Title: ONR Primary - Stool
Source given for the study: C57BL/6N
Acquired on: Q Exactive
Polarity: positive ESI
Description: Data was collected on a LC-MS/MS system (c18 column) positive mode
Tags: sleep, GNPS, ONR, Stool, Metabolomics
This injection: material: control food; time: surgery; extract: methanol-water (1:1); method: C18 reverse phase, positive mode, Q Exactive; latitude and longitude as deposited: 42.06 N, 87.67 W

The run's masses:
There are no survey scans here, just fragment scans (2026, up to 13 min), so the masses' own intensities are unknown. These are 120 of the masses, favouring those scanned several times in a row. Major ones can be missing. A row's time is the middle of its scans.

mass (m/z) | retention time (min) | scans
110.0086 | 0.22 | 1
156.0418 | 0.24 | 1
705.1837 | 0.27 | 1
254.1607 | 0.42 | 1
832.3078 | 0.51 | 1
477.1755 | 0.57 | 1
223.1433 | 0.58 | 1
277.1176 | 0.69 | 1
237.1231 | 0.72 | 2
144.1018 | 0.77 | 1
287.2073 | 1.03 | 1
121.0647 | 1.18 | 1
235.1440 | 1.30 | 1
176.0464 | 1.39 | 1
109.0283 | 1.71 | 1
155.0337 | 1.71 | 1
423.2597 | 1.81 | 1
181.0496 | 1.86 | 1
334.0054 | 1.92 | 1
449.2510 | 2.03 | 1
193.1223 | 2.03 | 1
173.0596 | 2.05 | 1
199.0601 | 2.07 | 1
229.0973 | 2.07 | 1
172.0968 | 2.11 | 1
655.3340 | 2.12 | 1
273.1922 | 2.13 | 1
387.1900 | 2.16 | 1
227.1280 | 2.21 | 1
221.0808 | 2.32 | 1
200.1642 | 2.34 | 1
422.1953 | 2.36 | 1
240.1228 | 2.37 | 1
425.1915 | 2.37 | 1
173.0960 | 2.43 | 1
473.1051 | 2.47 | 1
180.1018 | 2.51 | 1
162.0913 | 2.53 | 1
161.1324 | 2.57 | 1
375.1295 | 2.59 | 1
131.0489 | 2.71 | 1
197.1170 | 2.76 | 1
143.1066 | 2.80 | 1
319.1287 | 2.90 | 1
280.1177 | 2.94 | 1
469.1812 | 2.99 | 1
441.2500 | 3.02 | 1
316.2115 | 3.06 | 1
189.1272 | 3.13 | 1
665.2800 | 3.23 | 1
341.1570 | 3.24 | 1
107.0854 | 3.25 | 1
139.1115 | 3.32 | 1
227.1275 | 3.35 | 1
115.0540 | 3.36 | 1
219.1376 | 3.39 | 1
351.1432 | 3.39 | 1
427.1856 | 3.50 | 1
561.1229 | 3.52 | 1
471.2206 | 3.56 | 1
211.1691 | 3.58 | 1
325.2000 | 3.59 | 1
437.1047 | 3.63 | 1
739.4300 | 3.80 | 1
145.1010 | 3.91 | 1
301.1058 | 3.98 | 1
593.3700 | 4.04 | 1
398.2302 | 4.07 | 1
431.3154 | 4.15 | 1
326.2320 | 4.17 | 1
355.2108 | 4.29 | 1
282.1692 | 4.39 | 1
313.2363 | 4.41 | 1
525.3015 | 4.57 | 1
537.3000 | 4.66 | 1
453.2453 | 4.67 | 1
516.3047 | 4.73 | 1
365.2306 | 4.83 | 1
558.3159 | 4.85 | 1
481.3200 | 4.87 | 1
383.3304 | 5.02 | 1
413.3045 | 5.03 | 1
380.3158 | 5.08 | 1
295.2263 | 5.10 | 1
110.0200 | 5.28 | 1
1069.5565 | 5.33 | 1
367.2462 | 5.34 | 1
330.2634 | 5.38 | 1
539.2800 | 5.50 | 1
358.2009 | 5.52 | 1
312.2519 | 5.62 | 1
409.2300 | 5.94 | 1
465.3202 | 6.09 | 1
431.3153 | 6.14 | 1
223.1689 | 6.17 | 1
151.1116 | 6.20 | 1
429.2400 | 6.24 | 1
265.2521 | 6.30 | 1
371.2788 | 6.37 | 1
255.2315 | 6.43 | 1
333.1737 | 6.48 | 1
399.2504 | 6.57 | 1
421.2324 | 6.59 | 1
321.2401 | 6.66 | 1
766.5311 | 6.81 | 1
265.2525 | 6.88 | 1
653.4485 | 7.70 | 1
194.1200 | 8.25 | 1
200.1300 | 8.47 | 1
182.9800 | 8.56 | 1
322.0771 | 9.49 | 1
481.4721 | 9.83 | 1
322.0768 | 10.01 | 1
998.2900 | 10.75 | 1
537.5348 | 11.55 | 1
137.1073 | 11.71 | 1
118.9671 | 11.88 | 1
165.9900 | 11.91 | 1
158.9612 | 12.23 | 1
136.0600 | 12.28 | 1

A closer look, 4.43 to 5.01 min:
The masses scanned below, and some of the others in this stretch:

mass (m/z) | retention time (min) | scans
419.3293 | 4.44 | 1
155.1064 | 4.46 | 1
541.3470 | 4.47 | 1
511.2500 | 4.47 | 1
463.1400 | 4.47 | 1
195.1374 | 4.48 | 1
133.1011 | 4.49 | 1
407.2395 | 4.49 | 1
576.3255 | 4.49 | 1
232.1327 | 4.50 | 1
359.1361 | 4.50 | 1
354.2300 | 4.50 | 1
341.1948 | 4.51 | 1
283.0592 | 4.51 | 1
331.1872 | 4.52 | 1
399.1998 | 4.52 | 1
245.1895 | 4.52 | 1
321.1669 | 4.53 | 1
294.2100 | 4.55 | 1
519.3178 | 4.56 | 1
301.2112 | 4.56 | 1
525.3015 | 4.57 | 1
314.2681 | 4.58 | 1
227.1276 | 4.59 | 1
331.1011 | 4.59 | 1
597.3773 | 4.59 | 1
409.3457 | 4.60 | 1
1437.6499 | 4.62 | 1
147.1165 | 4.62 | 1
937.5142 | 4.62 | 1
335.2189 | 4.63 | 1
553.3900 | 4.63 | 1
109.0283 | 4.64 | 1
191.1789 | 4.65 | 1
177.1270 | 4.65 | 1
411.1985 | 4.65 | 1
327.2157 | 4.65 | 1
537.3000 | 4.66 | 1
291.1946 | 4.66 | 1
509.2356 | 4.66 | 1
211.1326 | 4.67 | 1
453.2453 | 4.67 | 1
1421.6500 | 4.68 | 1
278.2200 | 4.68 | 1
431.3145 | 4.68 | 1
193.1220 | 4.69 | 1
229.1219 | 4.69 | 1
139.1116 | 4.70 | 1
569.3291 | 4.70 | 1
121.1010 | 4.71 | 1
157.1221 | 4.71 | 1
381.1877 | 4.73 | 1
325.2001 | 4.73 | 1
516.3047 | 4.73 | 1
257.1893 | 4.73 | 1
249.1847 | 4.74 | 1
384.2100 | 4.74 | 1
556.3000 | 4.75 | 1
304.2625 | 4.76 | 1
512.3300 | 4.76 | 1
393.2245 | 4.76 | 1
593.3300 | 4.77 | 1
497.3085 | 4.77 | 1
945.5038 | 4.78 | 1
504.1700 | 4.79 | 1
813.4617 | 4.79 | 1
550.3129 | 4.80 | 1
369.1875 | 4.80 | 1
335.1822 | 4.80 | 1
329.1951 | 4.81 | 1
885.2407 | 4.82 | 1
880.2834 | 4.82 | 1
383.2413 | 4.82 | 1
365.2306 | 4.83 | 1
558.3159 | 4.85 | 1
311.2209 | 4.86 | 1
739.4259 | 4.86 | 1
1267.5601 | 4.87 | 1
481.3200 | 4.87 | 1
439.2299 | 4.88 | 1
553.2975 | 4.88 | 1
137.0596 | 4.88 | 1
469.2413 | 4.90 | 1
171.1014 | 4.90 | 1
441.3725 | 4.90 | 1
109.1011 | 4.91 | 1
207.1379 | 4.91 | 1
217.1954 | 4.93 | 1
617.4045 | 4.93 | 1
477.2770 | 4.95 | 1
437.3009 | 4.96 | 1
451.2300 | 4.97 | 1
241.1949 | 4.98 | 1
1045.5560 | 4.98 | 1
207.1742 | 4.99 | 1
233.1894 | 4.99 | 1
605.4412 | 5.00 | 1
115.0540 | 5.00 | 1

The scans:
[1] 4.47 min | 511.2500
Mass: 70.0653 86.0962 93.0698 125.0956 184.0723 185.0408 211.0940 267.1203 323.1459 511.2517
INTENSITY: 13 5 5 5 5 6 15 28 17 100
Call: Low-mass fragments fit 93.0698 C7H9+, 86.0962 C5H12N+, 70.0653 C4H8N+. Commonly read as 70.0653 (proline immonium), though other structures fit. No confident formula. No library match.

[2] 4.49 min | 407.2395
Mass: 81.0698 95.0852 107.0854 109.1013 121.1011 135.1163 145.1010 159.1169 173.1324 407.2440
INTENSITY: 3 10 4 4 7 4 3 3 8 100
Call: Low-mass fragments fit 173.1324 C13H17+, 159.1169 C12H15+, 145.1010 C11H13+, 135.1163 C10H15+, 121.1011 C9H13+, 109.1013 C8H13+, 107.0854 C8H11+, 95.0852 C7H11+, 81.0698 C6H9+. No confident formula. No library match.

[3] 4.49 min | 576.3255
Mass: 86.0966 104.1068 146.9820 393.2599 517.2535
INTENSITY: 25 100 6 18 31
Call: C26H52NNaO9P+; most likely C26H52NO9P as [M+Na]+. No structure assigned. (p = 0.97). Class: Glycerophospholipids.
Annotated peaks: 86.0966 C5H12N+; 104.1068 C5H14NO+; 146.9820 C2H5NaO4P+; 393.2599 C21H38NaO5+ loss of C5H14NO4P; 517.2535 C23H43NaO9P+ loss of C3H9N
Structure candidates for C26H52NO9P [M+Na]+, most likely first: CC(=O)OC(COCCCCCCCCCCCCCCCC(=O)O)COP(=O)([O-])OCC[N+](C)(C)C (6%); none of these (94%)

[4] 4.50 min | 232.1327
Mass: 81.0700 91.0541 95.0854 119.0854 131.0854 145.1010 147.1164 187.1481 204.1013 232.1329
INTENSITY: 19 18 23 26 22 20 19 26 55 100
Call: Tentative composition C14H18NO2+. (p = 0.84).
Annotated peaks: 81.0700 C6H9+ loss of C8H9NO2; 91.0541 C7H7+ loss of C7H11NO2; 95.0854 C7H11+ loss of C7H7NO2; 119.0854 C9H11+ loss of C5H7NO2; 131.0854 C10H11+ loss of C4H7NO2; 145.1010 C11H13+ loss of C3H5NO2; 147.1164 C11H15+ loss of C3H3NO2; 204.1013 C12H14NO2+ loss of C2H4; 232.1329 precursor

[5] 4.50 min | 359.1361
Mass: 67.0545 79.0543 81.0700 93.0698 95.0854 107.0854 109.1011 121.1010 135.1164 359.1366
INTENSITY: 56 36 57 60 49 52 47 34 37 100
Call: Tentative composition C20H20N2NaO3+. This ion alone may not settle the call. (p = 0.74).
Annotated peaks: 67.0545 C5H7+; 79.0543 C6H7+; 81.0700 C6H9+; 93.0698 C7H9+; 95.0854 C7H11+; 107.0854 C8H11+; 109.1011 C8H13+; 121.1010 C9H13+; 135.1164 C10H15+; 359.1366 precursor

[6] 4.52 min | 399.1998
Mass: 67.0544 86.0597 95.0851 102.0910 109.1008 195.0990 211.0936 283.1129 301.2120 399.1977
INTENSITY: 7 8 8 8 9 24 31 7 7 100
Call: Low-mass fragments fit 109.1008 C8H13+, 102.0910 C5H12NO+, 95.0851 C7H11+, 86.0597 C4H8NO+, 67.0544 C5H7+. No confident formula. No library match.

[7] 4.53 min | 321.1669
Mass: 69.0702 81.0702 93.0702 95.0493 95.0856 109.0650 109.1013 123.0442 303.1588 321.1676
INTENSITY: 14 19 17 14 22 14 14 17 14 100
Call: Low-mass fragments fit 123.0442 C7H7O2+, 109.1013 C8H13+, 109.0650 C7H9O+, 95.0856 C7H11+, 95.0493 C6H7O+, 93.0702 C7H9+, 81.0702 C6H9+, 69.0702 C5H9+. No confident formula. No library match.

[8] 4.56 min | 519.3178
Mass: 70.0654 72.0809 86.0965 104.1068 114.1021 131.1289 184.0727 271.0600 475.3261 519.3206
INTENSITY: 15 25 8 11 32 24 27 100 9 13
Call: Low-mass fragments fit 131.1289 C5H15N4+, 114.1021 C5H12N3+, 104.1068 C5H14NO+, 86.0965 C5H12N+, 72.0809 C4H10N+, 70.0654 C4H8N+. No confident formula. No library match.

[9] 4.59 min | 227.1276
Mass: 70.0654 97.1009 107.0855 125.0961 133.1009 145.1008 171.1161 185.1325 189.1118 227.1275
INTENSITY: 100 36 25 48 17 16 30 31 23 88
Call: Low-mass fragments fit 133.1009 C10H13+, 125.0961 C8H13O+, 107.0855 C8H11+, 97.1009 C7H13+, 70.0654 C4H8N+. Commonly read as 70.0654 (proline immonium), though other structures fit. No confident formula. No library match.

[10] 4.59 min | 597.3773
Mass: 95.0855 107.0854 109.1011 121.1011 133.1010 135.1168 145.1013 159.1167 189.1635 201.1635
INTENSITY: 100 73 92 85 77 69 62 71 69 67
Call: Low-mass fragments fit 159.1167 C12H15+, 145.1013 C11H13+, 135.1168 C10H15+, 133.1010 C10H13+, 121.1011 C9H13+, 109.1011 C8H13+, 107.0854 C8H11+, 95.0855 C7H11+. No confident formula. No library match.

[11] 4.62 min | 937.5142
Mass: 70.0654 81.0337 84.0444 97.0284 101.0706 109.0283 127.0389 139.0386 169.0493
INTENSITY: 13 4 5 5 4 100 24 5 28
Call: Low-mass fragments fit 127.0389 C6H7O3+, 109.0283 C6H5O2+, 97.0284 C5H5O2+, 70.0654 C4H8N+. No confident formula. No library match.

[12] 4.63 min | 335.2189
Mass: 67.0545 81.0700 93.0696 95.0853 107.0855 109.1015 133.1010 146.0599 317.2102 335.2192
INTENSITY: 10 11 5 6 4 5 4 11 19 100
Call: Tentative composition C18H32NaO4+. (p = 0.64).
Annotated peaks: 67.0545 C5H7+; 81.0700 C6H9+; 93.0696 C7H9+; 95.0853 C7H11+; 107.0855 C8H11+; 109.1015 C8H13+; 133.1010 C10H13+; 335.2192 precursor

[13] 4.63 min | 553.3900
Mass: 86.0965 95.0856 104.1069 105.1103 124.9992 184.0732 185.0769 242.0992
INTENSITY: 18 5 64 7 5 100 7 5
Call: Low-mass fragments fit 104.1069 C5H14NO+, 95.0856 C7H11+, 86.0965 C5H12N+. Commonly read as 104.1069 (choline), though other structures fit. No confident formula. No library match.

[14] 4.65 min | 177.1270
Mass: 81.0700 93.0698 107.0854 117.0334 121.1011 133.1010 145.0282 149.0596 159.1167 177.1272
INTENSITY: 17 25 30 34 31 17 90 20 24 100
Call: Ion formula C12H17O+; adduct and structure open. (p = 1.00).
Annotated peaks: 81.0700 C6H9+ loss of C6H8O; 93.0698 C7H9+ loss of C5H8O; 107.0854 C8H11+ loss of C4H6O; 121.1011 C9H13+ loss of C3H4O; 133.1010 C10H13+ loss of C2H4O; 159.1167 C12H15+ loss of H2O; 177.1272 precursor

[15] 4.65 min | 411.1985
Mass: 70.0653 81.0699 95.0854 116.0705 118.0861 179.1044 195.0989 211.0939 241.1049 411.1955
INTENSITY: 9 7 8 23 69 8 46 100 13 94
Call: Low-mass fragments fit 118.0861 C5H12NO2+, 116.0705 C5H10NO2+, 95.0854 C7H11+, 81.0699 C6H9+, 70.0653 C4H8N+. No confident formula. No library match.

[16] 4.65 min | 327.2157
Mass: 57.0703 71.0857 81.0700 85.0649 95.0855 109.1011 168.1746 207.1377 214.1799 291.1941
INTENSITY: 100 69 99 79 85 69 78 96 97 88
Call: Mass differences fit 2 H2O to 291.1941. Low-mass fragments fit 168.1746 C11H22N+, 109.1011 C8H13+, 95.0855 C7H11+, 85.0649 C5H9O+, 81.0700 C6H9+, 71.0857 C5H11+, 57.0703 C4H9+. No confident formula. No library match.

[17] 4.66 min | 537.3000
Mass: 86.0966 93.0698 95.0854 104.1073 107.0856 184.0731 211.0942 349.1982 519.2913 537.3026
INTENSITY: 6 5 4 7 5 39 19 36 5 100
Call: Mass differences fit H2O to 519.2913. Low-mass fragments fit 107.0856 C8H11+, 104.1073 C5H14NO+, 95.0854 C7H11+, 93.0698 C7H9+, 86.0966 C5H12N+. Commonly read as 104.1073 (choline), though other structures fit. No confident formula. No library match.

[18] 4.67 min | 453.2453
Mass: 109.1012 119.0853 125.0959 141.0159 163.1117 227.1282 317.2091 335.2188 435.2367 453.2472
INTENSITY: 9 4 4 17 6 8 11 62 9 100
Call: Tentative composition C22H38NaO8+. This ion alone may not settle the call. (p = 0.55).
Annotated peaks: 109.1012 C8H13+; 119.0853 C9H11+; 125.0959 C8H13O+; 141.0159 C4H6NaO4+; 163.1117 C11H15O+; 227.1282 C12H19O4+; 317.2091 C18H30NaO3+ loss of C4H8O5; 335.2188 C18H32NaO4+ loss of C4H6O4; 435.2367 C22H36NaO7+ loss of H2O; 453.2472 precursor

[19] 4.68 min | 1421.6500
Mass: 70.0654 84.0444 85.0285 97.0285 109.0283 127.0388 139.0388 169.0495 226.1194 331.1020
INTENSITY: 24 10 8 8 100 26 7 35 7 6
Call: Low-mass fragments fit 169.0495 C8H9O4+, 139.0388 C7H7O3+, 127.0388 C6H7O3+, 109.0283 C6H5O2+, 97.0285 C5H5O2+, 85.0285 C4H5O2+, 84.0444 C4H6NO+, 70.0654 C4H8N+. Commonly read as 70.0654 (proline immonium), though other structures fit. No confident formula. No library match.

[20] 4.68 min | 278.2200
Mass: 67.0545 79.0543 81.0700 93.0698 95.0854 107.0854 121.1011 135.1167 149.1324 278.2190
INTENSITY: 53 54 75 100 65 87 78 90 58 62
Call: Low-mass fragments fit 95.0854 C7H11+, 81.0700 C6H9+, 67.0545 C5H7+. No confident formula. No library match.

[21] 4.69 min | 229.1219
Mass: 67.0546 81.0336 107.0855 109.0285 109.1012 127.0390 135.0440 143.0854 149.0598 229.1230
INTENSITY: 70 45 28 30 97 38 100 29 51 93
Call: Low-mass fragments fit 143.0854 C11H11+, 109.1012 C8H13+, 109.0285 C6H5O2+, 107.0855 C8H11+, 81.0336 C5H5O+, 67.0546 C5H7+. No confident formula. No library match.

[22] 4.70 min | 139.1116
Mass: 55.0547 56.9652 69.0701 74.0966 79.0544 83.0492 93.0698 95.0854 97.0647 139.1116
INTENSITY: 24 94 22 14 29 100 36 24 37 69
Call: C9H15O+; most likely C9H14O as [M+H]+. No structure assigned. (p = 0.72).
Annotated peaks: 55.0547 C4H7+ loss of C5H8O; 69.0701 C5H9+ loss of C4H6O; 79.0544 C6H7+ loss of C3H8O; 83.0492 C5H7O+ loss of C4H8; 93.0698 C7H9+ loss of C2H6O; 95.0854 C7H11+ loss of C2H4O; 97.0647 C6H9O+ loss of C3H6; 139.1116 precursor
Structure candidates for C9H14O [M+H]+, most likely first: 2,4-Nonadienal, CCCCC=CC=CC=O (46%); 7-methylocta-2,4-dienal, CC(C)CC=CC=CC=O (3%); none of these (51%)

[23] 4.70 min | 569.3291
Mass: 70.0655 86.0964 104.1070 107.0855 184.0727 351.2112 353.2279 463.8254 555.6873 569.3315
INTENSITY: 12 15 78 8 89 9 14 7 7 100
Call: Low-mass fragments fit 107.0855 C8H11+, 104.1070 C5H14NO+, 86.0964 C5H12N+, 70.0655 C4H8N+. Commonly read as 104.1070 (choline), though other structures fit. No confident formula. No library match.

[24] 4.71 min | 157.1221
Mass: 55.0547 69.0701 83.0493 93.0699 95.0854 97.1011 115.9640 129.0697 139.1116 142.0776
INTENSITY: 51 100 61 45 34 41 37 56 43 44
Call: C9H17O2+; most likely C9H16O2 as [M+H]+. No structure assigned. (p = 0.80).
Annotated peaks: 55.0547 C4H7+ loss of C5H10O2; 69.0701 C5H9+ loss of C4H8O2; 83.0493 C5H7O+ loss of C4H10O; 93.0699 C7H9+; 95.0854 C7H11+ loss of C2H6O2; 97.1011 C7H13+ loss of C2H4O2; 139.1116 C9H15O+ loss of H2O
Structure candidates for C9H16O2 [M+H]+, most likely first: Delta-nonalactone, CCCCC1CCCC(=O)O1 (8%); Allyl hexanoate, C=CCOC(=O)CCCCC (4%); none of these (88%)

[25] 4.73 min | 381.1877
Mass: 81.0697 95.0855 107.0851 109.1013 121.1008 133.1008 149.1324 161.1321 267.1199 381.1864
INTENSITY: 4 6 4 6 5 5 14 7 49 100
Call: Low-mass fragments fit 161.1321 C12H17+, 149.1324 C11H17+, 133.1008 C10H13+, 121.1008 C9H13+, 109.1013 C8H13+, 107.0851 C8H11+, 95.0855 C7H11+, 81.0697 C6H9+. Candidate ion formulas, none certain: C18H30NaO7+, score 0.35. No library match.

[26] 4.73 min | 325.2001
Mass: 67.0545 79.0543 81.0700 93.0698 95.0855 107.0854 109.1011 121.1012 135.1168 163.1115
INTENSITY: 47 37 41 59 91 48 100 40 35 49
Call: Low-mass fragments fit 163.1115 C11H15O+, 135.1168 C10H15+, 121.1012 C9H13+, 109.1011 C8H13+, 107.0854 C8H11+, 95.0855 C7H11+, 93.0698 C7H9+, 81.0700 C6H9+, 79.0543 C6H7+, 67.0545 C5H7+. No confident formula. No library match.

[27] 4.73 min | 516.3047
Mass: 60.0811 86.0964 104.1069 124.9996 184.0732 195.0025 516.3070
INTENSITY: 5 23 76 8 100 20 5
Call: Tentatively the lipid LPC 18:4 (C26H46NO7P, [M+H]+). (p = 0.69).
Annotated peaks: 60.0811 C3H10N+; 86.0964 C5H12N+; 104.1069 C5H14NO+; 124.9996 C2H6O4P+; 184.0732 C5H15NO4P+; 516.3070 precursor

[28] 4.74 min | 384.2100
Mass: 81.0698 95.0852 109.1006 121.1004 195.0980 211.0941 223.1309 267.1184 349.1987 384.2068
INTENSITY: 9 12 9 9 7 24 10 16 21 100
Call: Low-mass fragments fit 109.1006 C8H13+, 95.0852 C7H11+, 81.0698 C6H9+. No confident formula. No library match.

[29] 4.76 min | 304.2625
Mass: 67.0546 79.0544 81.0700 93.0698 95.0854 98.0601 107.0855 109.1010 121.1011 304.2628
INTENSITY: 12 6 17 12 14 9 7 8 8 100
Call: Tentative composition C20H34NO+. (p = 0.78).
Annotated peaks: 67.0546 C5H7+; 79.0544 C6H7+; 81.0700 C6H9+; 93.0698 C7H9+; 95.0854 C7H11+; 98.0601 C5H8NO+; 107.0855 C8H11+ loss of C12H23NO; 109.1010 C8H13+ loss of C12H21NO; 121.1011 C9H13+ loss of C11H21NO; 304.2628 precursor

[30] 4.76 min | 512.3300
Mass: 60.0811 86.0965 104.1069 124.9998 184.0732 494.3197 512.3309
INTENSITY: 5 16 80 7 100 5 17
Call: Low-mass fragments fit 104.1069 C5H14NO+, 86.0965 C5H12N+, 60.0811 C3H10N+. Commonly read as 104.1069 (choline), though other structures fit. No confident formula. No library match.

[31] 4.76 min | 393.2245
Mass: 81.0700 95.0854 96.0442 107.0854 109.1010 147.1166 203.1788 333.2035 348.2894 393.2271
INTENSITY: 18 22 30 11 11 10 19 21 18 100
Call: Mass differences fit C2H4O2 to 333.2035. Low-mass fragments fit 147.1166 C11H15+, 109.1010 C8H13+, 107.0854 C8H11+, 96.0442 C5H6NO+, 95.0854 C7H11+, 81.0700 C6H9+. No confident formula. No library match.

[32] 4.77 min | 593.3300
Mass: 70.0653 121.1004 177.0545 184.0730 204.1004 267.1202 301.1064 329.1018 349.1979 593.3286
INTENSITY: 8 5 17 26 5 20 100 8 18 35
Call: Tentative composition C33H45N4O6+. A better scan would help confirm this. (p = 0.62).
Annotated peaks: 70.0653 C4H8N+; 121.1004 C9H13+; 177.0545 C10H9O3+; 267.1202 C12H17N3O4+•; 301.1064 C17H17O5+; 329.1018 C18H17O6+; 593.3286 precursor
Structure candidates for C33H44N4O6 [M+H]+, most likely first: Urobilinogen, CCC1=C(C)C(Cc2[nH]c(Cc3[nH]c(CC4NC(=O)C(C)=C4CC)c(C)c3CCC(=O)O)c(CCC(=O)O)c2C)NC1=O (37%); CCC1=C(C)C(Cc2[nH]c(Cc3[nH]c(CC4NC(=O)C(CC)=C4C)c(C)c3CCC(=O)O)c(CCC(=O)O)c2C)NC1=O (3%); none of these (60%)

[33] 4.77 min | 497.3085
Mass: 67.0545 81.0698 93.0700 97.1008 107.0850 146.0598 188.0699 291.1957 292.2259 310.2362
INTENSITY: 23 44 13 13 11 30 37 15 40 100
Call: Tentative composition C27H45O8+. This ion alone may not settle the call.

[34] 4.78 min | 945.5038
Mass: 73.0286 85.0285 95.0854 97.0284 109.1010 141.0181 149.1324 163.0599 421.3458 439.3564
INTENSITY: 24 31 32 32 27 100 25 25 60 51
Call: Low-mass fragments fit 149.1324 C11H17+, 141.0181 C6H5O4+, 109.1010 C8H13+, 97.0284 C5H5O2+, 95.0854 C7H11+, 85.0285 C4H5O2+, 73.0286 C3H5O2+. No confident formula. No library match.

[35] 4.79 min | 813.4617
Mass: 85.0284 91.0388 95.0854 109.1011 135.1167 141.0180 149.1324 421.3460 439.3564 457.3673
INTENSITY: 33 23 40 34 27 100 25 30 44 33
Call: [M+H]+ of C42H68O15; a weak lead is Kudzusaponin SA1, CC1(C)CC2C3=CCC4C5(C)CCC(OC6OC(C(=O)O)C(O)C(O)C6OC6OC(CO)C(O)C(O)C6O)C(C)(CO)C5CCC4(C)C3(C)CCC2(C)C(O)C1O or something close to it. (p = 0.52).
Annotated peaks: 85.0284 C4H5O2+; 91.0388 C3H7O3+; 95.0854 C7H11+; 109.1011 C8H13+; 135.1167 C10H15+; 141.0180 C6H5O4+; 149.1324 C11H17+; 421.3460 C30H45O+; 439.3564 C30H47O2+; 457.3673 C30H49O3+
Structure candidates for C42H68O15 [M+H]+, most likely first: Kudzusaponin SA1, CC1(C)CC2C3=CCC4C5(C)CCC(OC6OC(C(=O)O)C(O)C(O)C6OC6OC(CO)C(O)C(O)C6O)C(C)(CO)C5CCC4(C)C3(C)CCC2(C)C(O)C1O (9%); CC1(CO)CCC2(CO)C(O)CC3(C)C(=CCC4C5(C)CCC(OC6OC(C(=O)O)C(O)C(OC7OC(CO)C(O)C(O)C7O)C6O)C(C)(C)C5CCC43C)C2C1 (5%); none of these (86%)

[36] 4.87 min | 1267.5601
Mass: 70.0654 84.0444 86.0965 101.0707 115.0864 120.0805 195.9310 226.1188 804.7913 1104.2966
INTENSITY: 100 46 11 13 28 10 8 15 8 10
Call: Low-mass fragments fit 120.0805 C8H10N+, 115.0864 C5H11N2O+, 101.0707 C4H9N2O+, 86.0965 C5H12N+, 84.0444 C4H6NO+, 70.0654 C4H8N+. Commonly read as 84.0444 (glutamate or glutamine fragment), 70.0654 (proline immonium), though other structures fit. No confident formula. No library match.

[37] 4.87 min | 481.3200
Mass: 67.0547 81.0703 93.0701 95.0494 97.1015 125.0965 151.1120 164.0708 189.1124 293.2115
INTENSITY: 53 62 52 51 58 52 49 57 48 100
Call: Low-mass fragments fit 151.1120 C10H15O+, 125.0965 C8H13O+, 97.1015 C7H13+, 95.0494 C6H7O+, 93.0701 C7H9+, 81.0703 C6H9+, 67.0547 C5H7+. No confident formula. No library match.

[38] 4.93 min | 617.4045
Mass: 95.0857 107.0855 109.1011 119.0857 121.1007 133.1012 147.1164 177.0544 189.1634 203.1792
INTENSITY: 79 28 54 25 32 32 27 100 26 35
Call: Candidate ion formulas, none certain: C36H57O8+, score 0.81. The first would be C36H56O8 as [M+H]+. Under C36H57O8+: peaks explained: 203.1792 C15H23+, 189.1634 C14H21+, 177.0544 C10H9O3+, 147.1164 C11H15+, 133.1012 C10H13+, 121.1007 C9H13+, 119.0857 C9H11+, 109.1011 C8H13+, 107.0855 C8H11+, 95.0857 C7H11+. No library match.

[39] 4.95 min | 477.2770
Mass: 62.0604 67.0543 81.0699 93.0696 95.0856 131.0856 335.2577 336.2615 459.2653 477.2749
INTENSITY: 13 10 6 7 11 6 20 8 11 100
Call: Low-mass fragments fit 131.0856 C10H11+, 95.0856 C7H11+, 93.0696 C7H9+, 81.0699 C6H9+, 67.0543 C5H7+, 62.0604 C2H8NO+. No confident formula. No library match.

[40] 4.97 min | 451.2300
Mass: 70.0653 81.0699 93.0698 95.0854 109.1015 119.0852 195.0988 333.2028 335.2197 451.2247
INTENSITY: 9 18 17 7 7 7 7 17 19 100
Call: Low-mass fragments fit 119.0852 C9H11+, 109.1015 C8H13+, 95.0854 C7H11+, 93.0698 C7H9+, 81.0699 C6H9+, 70.0653 C4H8N+. Commonly read as 70.0653 (proline immonium), though other structures fit. No confident formula. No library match.

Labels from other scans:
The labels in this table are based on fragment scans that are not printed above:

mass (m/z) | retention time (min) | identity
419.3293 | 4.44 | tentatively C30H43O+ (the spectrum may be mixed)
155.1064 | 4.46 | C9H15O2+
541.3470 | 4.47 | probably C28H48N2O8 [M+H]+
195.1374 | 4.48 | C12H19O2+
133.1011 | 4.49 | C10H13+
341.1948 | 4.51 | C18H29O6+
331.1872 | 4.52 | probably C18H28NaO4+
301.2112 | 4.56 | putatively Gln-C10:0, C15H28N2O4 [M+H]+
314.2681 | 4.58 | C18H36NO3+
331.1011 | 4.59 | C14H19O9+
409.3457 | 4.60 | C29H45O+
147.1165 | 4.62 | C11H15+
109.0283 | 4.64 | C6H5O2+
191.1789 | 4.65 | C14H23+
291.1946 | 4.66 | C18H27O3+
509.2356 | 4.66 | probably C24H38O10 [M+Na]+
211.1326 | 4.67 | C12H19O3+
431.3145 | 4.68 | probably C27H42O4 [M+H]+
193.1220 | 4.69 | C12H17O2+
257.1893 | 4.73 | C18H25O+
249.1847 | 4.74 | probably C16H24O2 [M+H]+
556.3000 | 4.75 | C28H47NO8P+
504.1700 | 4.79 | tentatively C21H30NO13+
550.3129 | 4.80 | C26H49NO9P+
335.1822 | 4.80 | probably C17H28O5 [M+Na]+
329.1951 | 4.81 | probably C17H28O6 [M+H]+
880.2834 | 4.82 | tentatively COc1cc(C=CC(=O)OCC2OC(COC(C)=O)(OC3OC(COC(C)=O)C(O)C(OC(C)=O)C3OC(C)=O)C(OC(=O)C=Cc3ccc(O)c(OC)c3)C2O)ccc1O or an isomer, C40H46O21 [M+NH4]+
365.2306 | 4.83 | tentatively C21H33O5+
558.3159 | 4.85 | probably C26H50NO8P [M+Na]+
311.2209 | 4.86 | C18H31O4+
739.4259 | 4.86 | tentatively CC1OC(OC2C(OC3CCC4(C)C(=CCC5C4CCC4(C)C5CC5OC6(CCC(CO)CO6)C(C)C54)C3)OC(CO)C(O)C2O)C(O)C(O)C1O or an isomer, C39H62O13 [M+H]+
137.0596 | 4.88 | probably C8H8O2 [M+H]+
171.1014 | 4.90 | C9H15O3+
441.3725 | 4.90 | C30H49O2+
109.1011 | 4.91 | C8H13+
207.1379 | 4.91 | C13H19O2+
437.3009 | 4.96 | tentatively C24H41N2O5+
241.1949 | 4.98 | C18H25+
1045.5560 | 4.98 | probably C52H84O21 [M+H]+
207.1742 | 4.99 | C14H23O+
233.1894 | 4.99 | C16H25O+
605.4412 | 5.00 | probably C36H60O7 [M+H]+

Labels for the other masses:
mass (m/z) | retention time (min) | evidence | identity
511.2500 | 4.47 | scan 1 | unassigned
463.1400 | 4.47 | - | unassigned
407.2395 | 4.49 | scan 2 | unassigned
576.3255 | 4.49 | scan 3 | probably C26H52NO9P [M+Na]+
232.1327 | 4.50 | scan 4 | tentatively C14H18NO2+
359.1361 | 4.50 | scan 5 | tentatively C20H20N2NaO3+
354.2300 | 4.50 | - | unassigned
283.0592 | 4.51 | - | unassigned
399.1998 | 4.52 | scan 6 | unassigned
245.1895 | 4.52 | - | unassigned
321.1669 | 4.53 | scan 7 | unassigned
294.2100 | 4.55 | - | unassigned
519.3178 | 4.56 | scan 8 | unassigned
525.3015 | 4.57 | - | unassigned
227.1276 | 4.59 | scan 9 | unassigned
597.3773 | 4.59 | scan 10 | unassigned
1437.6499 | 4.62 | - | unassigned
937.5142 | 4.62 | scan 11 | unassigned
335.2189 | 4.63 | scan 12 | tentatively C18H32NaO4+
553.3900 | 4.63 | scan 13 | unassigned
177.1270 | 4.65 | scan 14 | C12H17O+
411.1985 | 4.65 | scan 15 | unassigned
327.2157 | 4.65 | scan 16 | unassigned
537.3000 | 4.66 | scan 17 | unassigned
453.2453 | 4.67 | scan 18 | tentatively C22H38NaO8+
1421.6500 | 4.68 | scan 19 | unassigned
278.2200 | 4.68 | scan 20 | unassigned
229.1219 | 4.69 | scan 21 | unassigned
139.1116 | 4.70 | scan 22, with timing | probably [M+H-H2O]+ of the molecule that gives 157.1221 (C9H16O2)
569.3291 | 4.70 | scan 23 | unassigned
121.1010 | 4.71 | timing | probably [M+H-2H2O]+ of the molecule that gives 157.1221 (C9H16O2)
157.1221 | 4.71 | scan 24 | probably C9H16O2 [M+H]+
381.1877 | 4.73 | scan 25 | unassigned
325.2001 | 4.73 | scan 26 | unassigned
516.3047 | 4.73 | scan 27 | tentatively LPC 18:4, C26H46NO7P [M+H]+
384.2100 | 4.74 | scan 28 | unassigned
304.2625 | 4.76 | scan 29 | tentatively C20H34NO+
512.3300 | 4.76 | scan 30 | unassigned
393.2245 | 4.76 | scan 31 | unassigned
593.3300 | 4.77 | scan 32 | tentatively C33H45N4O6+
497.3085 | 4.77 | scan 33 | tentatively C27H45O8+
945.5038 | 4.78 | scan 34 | unassigned
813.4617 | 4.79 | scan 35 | tentatively Kudzusaponin SA1 or an isomer, C42H68O15 [M+H]+
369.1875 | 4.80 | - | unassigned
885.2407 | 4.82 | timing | probably [M+Na]+ of the molecule that gives 880.2834 (C40H46O21)
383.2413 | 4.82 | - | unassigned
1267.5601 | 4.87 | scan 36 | unassigned
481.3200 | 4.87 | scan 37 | unassigned
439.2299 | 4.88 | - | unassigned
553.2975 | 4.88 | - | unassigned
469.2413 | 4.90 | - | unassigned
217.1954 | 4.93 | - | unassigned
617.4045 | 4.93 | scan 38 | unassigned
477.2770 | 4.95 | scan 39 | unassigned
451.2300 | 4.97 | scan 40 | unassigned
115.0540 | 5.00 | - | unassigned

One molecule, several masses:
- At 4.71 min, 3 masses probably come from one molecule, C9H16O2: 157.1221 [M+H]+, 139.1116 [M+H-H2O]+ and 121.1010 [M+H-2H2O]+.
- At 4.82 min, 2 masses probably come from one molecule, tentatively COc1cc(C=CC(=O)OCC2OC(COC(C)=O)(OC3OC(COC(C)=O)C(O)C(OC(C)=O)C3OC(C)=O)C(OC(=O)C=Cc3ccc(O)c(OC)c3)C2O)ccc1O or an isomer (C40H46O21): 880.2834 [M+NH4]+ and 885.2407 [M+Na]+.